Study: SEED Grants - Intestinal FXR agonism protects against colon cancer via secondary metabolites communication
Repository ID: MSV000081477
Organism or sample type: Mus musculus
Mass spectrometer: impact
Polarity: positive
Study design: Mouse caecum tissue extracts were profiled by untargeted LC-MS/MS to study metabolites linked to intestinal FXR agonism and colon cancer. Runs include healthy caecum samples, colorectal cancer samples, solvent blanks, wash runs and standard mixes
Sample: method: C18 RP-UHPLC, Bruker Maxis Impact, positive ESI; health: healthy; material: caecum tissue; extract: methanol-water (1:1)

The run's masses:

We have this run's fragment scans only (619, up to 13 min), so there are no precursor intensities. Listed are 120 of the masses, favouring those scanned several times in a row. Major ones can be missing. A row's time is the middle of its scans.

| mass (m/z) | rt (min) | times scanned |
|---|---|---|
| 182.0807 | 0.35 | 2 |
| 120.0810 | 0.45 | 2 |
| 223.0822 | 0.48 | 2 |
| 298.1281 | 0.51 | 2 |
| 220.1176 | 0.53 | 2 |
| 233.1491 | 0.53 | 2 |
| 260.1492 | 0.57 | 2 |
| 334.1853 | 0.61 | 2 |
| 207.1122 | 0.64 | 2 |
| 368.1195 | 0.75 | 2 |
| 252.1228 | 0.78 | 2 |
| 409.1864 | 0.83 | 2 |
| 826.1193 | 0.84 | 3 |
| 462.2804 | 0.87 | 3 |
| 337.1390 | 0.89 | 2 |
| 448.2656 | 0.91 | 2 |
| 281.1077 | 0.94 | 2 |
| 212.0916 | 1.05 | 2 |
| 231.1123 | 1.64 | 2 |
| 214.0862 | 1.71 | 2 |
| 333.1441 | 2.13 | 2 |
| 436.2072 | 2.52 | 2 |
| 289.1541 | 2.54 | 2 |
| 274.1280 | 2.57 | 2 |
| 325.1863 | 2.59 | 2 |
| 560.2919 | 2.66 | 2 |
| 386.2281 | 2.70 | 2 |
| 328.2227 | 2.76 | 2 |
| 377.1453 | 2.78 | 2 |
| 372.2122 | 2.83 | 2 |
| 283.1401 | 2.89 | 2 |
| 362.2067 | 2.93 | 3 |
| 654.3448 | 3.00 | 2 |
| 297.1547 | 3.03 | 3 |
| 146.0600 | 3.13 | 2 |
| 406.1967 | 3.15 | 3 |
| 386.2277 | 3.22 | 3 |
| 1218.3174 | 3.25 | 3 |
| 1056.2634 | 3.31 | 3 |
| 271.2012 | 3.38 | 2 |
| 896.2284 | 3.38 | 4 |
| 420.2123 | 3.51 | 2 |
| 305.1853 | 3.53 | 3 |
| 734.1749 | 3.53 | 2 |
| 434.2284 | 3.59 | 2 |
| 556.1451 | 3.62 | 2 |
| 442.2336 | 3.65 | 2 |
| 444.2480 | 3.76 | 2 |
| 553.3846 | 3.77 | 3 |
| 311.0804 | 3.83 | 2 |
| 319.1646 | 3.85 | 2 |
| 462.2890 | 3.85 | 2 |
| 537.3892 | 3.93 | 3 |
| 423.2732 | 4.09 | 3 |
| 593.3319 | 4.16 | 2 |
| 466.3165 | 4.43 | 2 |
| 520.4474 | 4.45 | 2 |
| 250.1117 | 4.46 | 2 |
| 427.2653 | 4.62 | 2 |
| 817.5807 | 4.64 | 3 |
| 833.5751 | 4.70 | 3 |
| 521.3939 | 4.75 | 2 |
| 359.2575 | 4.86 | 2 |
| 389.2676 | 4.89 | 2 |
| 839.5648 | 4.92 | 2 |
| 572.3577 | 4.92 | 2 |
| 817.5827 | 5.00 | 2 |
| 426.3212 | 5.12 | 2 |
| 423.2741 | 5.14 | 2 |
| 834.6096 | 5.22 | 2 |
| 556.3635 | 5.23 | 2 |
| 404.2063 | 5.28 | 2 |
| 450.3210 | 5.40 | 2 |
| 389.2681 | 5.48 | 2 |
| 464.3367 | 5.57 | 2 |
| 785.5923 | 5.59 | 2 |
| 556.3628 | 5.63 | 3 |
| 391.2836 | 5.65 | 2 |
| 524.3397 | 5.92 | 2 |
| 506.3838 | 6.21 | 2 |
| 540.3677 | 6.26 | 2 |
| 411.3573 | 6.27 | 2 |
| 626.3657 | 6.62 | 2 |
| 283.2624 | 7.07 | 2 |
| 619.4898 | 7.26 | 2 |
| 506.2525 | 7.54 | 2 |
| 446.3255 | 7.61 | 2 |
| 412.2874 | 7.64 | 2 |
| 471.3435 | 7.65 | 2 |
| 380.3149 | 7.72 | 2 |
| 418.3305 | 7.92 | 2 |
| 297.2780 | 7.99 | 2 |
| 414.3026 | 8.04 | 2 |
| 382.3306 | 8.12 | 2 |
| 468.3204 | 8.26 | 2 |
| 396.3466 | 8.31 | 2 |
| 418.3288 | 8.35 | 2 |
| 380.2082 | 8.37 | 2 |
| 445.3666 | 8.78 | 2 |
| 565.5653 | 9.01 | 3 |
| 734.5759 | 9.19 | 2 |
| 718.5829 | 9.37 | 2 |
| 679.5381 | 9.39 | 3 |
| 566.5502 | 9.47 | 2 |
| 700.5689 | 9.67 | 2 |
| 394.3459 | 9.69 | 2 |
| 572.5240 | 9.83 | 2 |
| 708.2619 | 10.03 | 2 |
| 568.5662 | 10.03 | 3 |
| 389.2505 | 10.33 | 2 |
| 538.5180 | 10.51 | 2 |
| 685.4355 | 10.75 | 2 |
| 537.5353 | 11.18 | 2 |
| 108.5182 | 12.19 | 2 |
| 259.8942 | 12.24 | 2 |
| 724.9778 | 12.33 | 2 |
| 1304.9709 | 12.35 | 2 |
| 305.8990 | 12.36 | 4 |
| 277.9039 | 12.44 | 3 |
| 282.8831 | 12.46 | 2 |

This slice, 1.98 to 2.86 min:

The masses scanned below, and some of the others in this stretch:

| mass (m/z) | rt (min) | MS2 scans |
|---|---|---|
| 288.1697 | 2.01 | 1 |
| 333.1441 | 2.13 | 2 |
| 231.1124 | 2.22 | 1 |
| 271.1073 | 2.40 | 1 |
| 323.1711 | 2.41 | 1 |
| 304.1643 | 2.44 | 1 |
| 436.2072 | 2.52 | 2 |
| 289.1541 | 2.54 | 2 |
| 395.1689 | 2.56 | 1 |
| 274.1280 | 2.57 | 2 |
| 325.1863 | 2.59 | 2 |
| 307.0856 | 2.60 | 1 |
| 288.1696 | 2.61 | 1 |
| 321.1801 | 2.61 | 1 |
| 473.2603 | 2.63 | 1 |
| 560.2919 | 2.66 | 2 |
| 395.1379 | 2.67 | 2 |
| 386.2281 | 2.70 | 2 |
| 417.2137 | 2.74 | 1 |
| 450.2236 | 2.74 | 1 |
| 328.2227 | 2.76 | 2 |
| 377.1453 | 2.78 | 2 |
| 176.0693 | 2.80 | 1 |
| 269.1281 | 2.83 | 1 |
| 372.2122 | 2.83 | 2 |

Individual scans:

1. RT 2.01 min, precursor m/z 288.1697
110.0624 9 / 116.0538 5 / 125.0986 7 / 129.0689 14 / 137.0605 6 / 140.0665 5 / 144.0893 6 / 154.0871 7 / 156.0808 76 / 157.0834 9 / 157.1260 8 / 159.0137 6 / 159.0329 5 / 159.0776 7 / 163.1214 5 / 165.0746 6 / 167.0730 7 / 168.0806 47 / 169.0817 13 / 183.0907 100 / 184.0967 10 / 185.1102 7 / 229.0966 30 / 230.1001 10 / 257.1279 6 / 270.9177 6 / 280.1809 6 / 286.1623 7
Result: Ion formula probably C16H22N3O2+.
Peak formulas, by exact mass: 257.1279: C15H17N2O2+ (CH5N lost) | 229.0966: C13H13N2O2+ (C3H9N lost) | 183.0907: C12H11N2+ (C4H11NO2 lost) | 168.0806: C12H10N+ (C4H12N2O2 lost) | 156.0808: C11H10N+ (C5H12N2O2 lost) | 137.0605: C8H9O2+ (C8H13N3 lost) | 129.0689: C10H9+ (C6H13N3O2 lost)

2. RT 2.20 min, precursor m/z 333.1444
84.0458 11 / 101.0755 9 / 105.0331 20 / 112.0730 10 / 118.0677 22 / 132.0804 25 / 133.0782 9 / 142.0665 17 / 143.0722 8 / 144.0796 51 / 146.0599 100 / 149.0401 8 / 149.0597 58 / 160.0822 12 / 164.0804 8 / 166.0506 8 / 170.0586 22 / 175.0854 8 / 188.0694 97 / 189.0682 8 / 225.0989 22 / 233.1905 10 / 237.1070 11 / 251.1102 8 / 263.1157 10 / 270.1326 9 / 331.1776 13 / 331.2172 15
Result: C17H21N2O5+; most likely C17H20N2O5 as [M+H]+. No structure assigned.
Peak formulas, by exact mass: 225.0989: C11H15NO4+• | 188.0694: C11H10NO2+ (C6H11NO3 lost) | 166.0506: C8H8NO3+ (C9H13NO2 lost) | 149.0597: C9H9O2+ (C8H12N2O3 lost) | 146.0599: C9H8NO+ (C8H13NO4 lost) | 144.0796: C10H10N+ (C7H11NO5 lost) | 132.0804: C9H10N+ | 105.0331: C7H5O+
Structure candidates for C17H20N2O5 [M+H]+, most likely first: Boc-Trp(For)-OH, CC(C)(C)OC(=O)NC(Cc1cn(C=O)c2ccccc12)C(=O)O (9%) | CC(CCC(=O)NC(Cc1c[nH]c2ccccc12)C(=O)O)C(=O)O (6%) | O=C(O)CCCCC(=O)NC(Cc1c[nH]c2ccccc12)C(=O)O (in silico) (4%) | other (81%)

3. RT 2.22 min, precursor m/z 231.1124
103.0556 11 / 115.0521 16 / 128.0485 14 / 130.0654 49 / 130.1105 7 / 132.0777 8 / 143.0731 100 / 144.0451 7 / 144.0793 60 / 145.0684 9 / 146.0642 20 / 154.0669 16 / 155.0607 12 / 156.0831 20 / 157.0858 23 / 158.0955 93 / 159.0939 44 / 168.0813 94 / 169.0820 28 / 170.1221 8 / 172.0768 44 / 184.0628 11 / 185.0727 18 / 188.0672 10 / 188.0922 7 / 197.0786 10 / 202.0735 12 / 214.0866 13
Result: [M+H]+ of C13H14N2O2, probably Tetrahydroharman-3-carboxylic acid, CC1NC(C(=O)O)Cc2c1[nH]c1ccccc21. Class: Harmala alkaloids. This scan alone may not settle the call.
Peak formulas, by exact mass: 214.0866: C13H12NO2+ (NH3 lost) | 202.0735: C11H10N2O2+• | 184.0628: C11H8N2O+• | 168.0813: C12H10N+ (CH5NO2 lost) | 158.0955: C11H12N+ (C2H3NO2 lost) | 155.0607: C10H7N2+ (C3H8O2 lost) | 144.0451: C9H6NO+ (C4H9NO lost) | 143.0731: C10H9N+• | 130.0654: C9H8N+ indolylmethyl (quinolinium) | 128.0485: C9H6N+ (C4H9NO2 lost)
Structure candidates for C13H14N2O2 [M+H]+, most likely first: Tetrahydroharman-3-carboxylic acid, CC1NC(C(=O)O)Cc2c1[nH]c1ccccc21 (80%) | other (20%)

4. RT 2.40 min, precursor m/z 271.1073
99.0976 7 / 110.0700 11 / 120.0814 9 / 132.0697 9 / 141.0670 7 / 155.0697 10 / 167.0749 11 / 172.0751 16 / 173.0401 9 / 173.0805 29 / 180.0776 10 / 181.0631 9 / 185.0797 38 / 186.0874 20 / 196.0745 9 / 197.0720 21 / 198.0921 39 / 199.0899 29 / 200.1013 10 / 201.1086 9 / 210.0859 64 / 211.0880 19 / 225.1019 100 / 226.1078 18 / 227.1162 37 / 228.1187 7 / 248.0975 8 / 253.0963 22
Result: C15H15N2O3+; most likely C15H14N2O3 as [M+H]+. No structure assigned.

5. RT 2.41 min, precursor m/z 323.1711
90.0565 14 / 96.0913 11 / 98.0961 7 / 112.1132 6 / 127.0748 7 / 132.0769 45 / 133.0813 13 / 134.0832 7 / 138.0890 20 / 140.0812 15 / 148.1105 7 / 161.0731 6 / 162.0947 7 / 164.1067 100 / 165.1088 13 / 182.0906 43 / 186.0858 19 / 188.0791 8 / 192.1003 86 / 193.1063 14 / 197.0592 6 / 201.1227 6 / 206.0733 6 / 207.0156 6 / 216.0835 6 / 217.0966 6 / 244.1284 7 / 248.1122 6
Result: Small ions: 164.1067 C10H14NO+, 140.0812 C6H10N3O+, 98.0961 C6H12N+. Formula: undetermined. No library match.

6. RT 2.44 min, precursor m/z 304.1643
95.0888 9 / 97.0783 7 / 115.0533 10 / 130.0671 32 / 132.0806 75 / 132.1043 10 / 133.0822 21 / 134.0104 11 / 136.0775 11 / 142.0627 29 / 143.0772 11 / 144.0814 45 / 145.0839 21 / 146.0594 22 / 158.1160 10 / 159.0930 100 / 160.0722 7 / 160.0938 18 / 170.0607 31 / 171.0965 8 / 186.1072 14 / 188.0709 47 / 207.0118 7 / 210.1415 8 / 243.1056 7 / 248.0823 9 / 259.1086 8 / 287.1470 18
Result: Ion formula probably C16H22N3O3+. This scan alone may not settle the call.
Peak formulas, by exact mass: 188.0709: C11H10NO2+ (C5H12N2O lost) | 170.0607: C11H8NO+ (C5H14N2O2 lost) | 160.0722: C5H10N3O3+ (C11H12 lost) | 146.0594: C9H8NO+ (C7H14N2O2 lost) | 144.0814: C10H10N+ (C6H12N2O3 lost) | 132.0806: C9H10N+ (C7H12N2O3 lost) | 115.0533: C9H7+ (C7H15N3O3 lost)

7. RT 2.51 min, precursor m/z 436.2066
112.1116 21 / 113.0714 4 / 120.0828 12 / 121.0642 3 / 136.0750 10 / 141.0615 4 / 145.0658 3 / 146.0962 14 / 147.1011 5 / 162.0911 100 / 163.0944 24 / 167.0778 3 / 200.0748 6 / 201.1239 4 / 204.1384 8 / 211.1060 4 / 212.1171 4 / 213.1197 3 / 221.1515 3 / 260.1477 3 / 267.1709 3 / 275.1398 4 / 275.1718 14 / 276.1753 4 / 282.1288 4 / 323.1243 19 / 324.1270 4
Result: Small ions: 146.0962 C10H12N+, 112.1116 C7H14N+. Ranked ion formulas (unconfirmed): C21H30N3O7+, score 0.18. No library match.

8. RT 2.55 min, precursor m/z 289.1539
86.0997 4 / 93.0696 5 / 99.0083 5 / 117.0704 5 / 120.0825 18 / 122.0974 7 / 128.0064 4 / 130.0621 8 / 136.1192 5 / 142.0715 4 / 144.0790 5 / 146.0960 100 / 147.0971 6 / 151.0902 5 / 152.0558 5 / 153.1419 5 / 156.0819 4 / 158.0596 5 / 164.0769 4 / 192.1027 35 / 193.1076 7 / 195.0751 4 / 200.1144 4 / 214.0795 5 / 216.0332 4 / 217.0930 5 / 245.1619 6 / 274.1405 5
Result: C16H21N2O3+; most likely C16H20N2O3 as [M+H]+. No structure assigned. Class: Carboxylic acids and derivatives.
Peak formulas, by exact mass: 158.0596: C10H8NO+ (C6H13NO2 lost) | 146.0960: C10H12N+ (C6H9NO3 lost) | 117.0704: C9H9+ (C7H12N2O3 lost) | 99.0083: C4H3O3+ (C12H18N2 lost) | 93.0696: C7H9+ (C9H12N2O3 lost)

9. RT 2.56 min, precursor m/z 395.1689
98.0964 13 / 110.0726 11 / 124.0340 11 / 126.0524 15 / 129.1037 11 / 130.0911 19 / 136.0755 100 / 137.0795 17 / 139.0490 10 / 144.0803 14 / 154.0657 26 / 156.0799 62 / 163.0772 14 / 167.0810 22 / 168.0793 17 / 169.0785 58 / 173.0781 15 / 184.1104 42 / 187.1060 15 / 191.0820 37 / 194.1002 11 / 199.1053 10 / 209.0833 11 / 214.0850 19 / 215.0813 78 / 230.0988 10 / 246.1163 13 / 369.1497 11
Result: Small ions: 144.0803 C10H10N+, 136.0755 C8H10NO+, 98.0964 C6H12N+. Formula: undetermined. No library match.

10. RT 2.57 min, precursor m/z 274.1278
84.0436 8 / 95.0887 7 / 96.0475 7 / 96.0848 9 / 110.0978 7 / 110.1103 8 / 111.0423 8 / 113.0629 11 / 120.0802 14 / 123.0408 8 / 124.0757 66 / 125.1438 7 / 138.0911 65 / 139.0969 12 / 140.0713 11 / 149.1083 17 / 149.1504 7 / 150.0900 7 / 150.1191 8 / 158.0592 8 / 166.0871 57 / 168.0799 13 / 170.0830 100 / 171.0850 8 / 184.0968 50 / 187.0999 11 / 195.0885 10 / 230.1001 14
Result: Ion formula probably C12H20NO6+.
Peak formulas, by exact mass: 184.0968: C9H14NO3+ (C3H6O3 lost) | 166.0871: C9H12NO2+ (C3H8O4 lost) | 158.0592: C10H8NO+ | 140.0713: C7H10NO2+ (C5H10O4 lost) | 138.0911: C8H12NO+ (C4H8O5 lost) | 124.0757: C7H10NO+ (C5H10O5 lost) | 120.0802: C8H10N+ (C4H10O6 lost) | 84.0436: C4H6NO+ (C8H14O5 lost)

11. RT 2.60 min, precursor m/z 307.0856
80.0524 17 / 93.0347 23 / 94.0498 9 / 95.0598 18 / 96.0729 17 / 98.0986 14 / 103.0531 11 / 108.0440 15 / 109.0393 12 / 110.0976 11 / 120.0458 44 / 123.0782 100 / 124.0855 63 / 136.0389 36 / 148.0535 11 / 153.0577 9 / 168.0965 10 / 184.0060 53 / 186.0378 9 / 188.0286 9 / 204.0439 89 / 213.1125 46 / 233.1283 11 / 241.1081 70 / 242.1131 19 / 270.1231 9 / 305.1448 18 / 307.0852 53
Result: [M+H]+ of C13H14N4O3S; best candidate, uncertain: Cc1cc(C)nc(NS(=O)(=O)c2ccc(NC=O)cc2)n1. Class: Benzene and substituted derivatives.
Peak formulas, by exact mass: 307.0852: C13H15N4O3S+ (precursor) | 241.1081: C13H13N4O+ (H2O2S lost) | 213.1125: C12H13N4+ (CH2O3S lost) | 204.0439: C6H10N3O3S+ (C7H5N lost) | 186.0378: C11H8NS+ (C2H7N3O3 lost) | 184.0060: C7H6NO3S+ (C6H9N3 lost) | 148.0535: C4H10N3OS+ (C9H5NO2 lost) | 136.0389: C7H6NO2+ (C6H9N3OS lost) | 123.0782: C6H9N3+• | 109.0393: C5H5N2O+ (C8H10N2O2S lost) | 108.0440: C6H6NO+ (C7H9N3O2S lost) | 95.0598: C5H7N2+ | 94.0498: C2H8NO3+
Structure candidates for C13H14N4O3S [M+H]+, most likely first: Cc1cc(C)nc(NS(=O)(=O)c2ccc(NC=O)cc2)n1 (69%) | other (31%)

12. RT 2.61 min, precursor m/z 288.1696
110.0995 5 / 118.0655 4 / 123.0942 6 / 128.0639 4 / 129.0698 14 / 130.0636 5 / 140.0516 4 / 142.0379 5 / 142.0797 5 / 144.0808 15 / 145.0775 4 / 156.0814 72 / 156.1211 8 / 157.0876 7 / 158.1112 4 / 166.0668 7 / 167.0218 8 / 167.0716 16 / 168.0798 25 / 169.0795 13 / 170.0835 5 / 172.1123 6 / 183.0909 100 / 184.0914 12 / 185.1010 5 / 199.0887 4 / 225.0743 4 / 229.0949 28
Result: C16H22N3O2+; most likely C16H21N3O2 as [M+H]+. No structure assigned. This scan alone may not settle the call.
Peak formulas, by exact mass: 183.0909: C12H11N2+ (C4H11NO2 lost) | 172.1123: C12H14N+ (C4H8N2O2 lost) | 168.0798: C12H10N+ (C4H12N2O2 lost) | 156.0814: C11H10N+ (C5H12N2O2 lost) | 144.0808: C10H10N+ (C6H12N2O2 lost) | 129.0698: C10H9+ (C6H13N3O2 lost) | 118.0655: C8H8N+ (C8H14N2O2 lost)
Structure candidates for C16H21N3O2 [M+H]+, most likely first: Zolmitriptan, CN(C)CCc1c[nH]c2ccc(CC3COC(=O)N3)cc12 (20%) | other (80%)

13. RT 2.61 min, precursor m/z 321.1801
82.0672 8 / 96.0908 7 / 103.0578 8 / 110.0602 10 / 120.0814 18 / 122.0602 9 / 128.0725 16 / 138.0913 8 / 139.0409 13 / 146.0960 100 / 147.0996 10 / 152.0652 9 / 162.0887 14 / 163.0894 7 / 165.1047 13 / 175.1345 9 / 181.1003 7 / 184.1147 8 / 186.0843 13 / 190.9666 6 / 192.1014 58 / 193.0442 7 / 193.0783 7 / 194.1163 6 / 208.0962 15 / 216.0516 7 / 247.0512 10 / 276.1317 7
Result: C17H25N2O4+; most likely C17H24N2O4 as [M+H]+. No structure assigned.
Peak formulas, by exact mass: 208.0962: C11H14NO3+ (C6H11NO lost) | 192.1014: C11H14NO2+ (C6H11NO2 lost) | 181.1003: C14H13+ | 146.0960: C10H12N+ (C7H13NO4 lost) | 138.0913: C8H12NO+ (C9H13NO3 lost) | 122.0602: C7H8NO+ (C10H17NO3 lost) | 120.0814: C8H10N+ | 110.0602: C6H8NO+

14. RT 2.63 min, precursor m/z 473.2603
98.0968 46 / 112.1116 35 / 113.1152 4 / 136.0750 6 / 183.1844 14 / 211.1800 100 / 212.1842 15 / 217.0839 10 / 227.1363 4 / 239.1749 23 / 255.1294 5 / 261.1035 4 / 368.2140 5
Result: Small ions: 112.1116 C7H14N+, 98.0968 C6H12N+. Formula: undetermined. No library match.

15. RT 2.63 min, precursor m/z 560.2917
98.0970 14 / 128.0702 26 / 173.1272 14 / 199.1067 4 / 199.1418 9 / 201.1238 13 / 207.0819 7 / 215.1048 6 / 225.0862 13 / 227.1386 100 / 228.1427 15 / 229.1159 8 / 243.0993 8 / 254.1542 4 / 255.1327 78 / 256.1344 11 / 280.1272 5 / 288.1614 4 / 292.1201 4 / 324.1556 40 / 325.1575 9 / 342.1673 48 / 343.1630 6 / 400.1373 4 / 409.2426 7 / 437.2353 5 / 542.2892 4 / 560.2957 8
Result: C24H42N5O10+; most likely C24H41N5O10 as [M+H]+. No structure assigned.
Peak formulas, by exact mass: 560.2957: C24H42N5O10+ (precursor) | 342.1673: C17H26O7+• | 324.1556: C15H22N3O5+ | 255.1327: C12H19N2O4+ | 227.1386: C11H19N2O3+ | 225.0862: C10H13N2O4+ | 201.1238: C9H17N2O3+ | 199.1067: C9H15N2O3+ | 128.0702: C6H10NO2+ | 98.0970: C6H12N+

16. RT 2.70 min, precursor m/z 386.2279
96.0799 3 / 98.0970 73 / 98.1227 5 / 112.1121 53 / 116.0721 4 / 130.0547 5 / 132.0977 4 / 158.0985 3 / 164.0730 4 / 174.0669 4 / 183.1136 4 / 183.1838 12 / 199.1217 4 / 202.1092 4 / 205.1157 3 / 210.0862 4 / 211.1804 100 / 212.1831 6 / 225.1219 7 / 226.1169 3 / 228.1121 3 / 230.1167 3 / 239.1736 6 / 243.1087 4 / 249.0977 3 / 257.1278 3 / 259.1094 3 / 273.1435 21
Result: Small ions: 112.1121 C7H14N+, 98.0970 C6H12N+. Ranked ion formulas (unconfirmed): C18H32N3O6+, score 0.23. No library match.

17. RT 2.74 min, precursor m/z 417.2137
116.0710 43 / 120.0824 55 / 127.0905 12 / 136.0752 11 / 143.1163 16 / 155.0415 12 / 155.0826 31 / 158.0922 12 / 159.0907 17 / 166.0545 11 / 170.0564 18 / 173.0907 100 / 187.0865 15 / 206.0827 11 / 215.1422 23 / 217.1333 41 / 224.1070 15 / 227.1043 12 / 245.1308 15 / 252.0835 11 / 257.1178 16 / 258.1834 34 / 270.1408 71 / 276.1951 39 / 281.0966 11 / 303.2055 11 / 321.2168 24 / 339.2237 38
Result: Ion formula probably C21H29N4O5+. This scan alone may not settle the call.

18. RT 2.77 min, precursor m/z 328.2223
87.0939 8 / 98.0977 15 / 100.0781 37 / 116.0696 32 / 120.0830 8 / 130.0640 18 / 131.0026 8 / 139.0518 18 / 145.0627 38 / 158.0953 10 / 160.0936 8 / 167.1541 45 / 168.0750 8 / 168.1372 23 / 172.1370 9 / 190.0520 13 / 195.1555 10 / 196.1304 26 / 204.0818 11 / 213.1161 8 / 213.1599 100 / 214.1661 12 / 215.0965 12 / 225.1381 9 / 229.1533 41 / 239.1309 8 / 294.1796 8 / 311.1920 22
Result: C16H30N3O4+; most likely C16H29N3O4 as [M+H]+. No structure assigned.
Peak formulas, by exact mass: 294.1796: C15H24N3O3+ | 225.1381: C15H17N2+ | 213.1599: C11H21N2O2+ (C5H9NO2 lost) | 168.1372: C10H18NO+ (C6H12N2O3 lost) | 167.1541: C10H19N2+ (C6H11NO4 lost) | 158.0953: C11H12N+ | 145.0627: C8H7N3+• | 130.0640: C9H8N+ | 116.0696: C5H10NO2+

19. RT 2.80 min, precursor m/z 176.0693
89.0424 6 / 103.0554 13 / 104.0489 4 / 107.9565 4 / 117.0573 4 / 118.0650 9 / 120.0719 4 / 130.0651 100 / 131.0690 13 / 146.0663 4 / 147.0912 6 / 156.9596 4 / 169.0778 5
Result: Losses from the precursor: CH2O2 to 130.0651. Small ions: 130.0651 C9H8N+, 118.0650 C8H8N+. Formula: undetermined. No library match.

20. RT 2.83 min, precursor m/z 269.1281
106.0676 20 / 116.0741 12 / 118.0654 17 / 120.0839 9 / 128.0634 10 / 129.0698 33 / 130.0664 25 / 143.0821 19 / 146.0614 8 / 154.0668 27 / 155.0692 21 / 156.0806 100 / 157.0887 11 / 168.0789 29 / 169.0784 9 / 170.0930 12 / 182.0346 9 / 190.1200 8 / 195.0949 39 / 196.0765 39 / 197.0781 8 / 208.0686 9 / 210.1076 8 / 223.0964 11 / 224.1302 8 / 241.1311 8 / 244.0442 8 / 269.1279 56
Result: C16H17N2O2+; most likely C16H16N2O2 as [M+H]+. No structure assigned.

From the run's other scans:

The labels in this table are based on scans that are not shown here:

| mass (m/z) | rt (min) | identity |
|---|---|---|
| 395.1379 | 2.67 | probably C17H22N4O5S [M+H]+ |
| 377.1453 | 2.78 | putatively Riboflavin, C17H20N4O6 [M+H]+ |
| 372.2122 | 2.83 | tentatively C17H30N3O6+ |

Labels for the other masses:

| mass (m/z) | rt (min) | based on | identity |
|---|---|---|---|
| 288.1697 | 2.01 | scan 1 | tentatively C16H22N3O2+ |
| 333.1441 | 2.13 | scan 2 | probably C17H20N2O5 [M+H]+ |
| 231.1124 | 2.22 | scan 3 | likely Tetrahydroharman-3-carboxylic acid, C13H14N2O2 [M+H]+ |
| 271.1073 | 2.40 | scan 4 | probably C15H14N2O3 [M+H]+ |
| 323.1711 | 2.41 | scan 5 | no label |
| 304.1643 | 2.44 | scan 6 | tentatively C16H22N3O3+ |
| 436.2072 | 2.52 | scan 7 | no label |
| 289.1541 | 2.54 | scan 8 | probably C16H20N2O3 [M+H]+ |
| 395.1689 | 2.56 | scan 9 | no label |
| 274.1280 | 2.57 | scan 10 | tentatively C12H20NO6+ |
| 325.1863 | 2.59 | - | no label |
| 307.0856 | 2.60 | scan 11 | tentatively Cc1cc(C)nc(NS(=O)(=O)c2ccc(NC=O)cc2)n1, C13H14N4O3S [M+H]+ |
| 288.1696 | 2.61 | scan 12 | probably C16H21N3O2 [M+H]+ |
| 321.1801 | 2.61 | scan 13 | probably C17H24N2O4 [M+H]+ |
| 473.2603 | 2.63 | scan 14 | no label |
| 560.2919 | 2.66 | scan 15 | probably C24H41N5O10 [M+H]+ |
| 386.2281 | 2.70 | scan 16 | no label |
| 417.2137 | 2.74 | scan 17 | tentatively C21H29N4O5+ |
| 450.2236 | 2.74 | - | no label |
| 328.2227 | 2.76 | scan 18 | probably C16H29N3O4 [M+H]+ |
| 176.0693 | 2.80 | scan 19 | no label |
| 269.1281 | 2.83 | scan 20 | probably C16H16N2O2 [M+H]+ |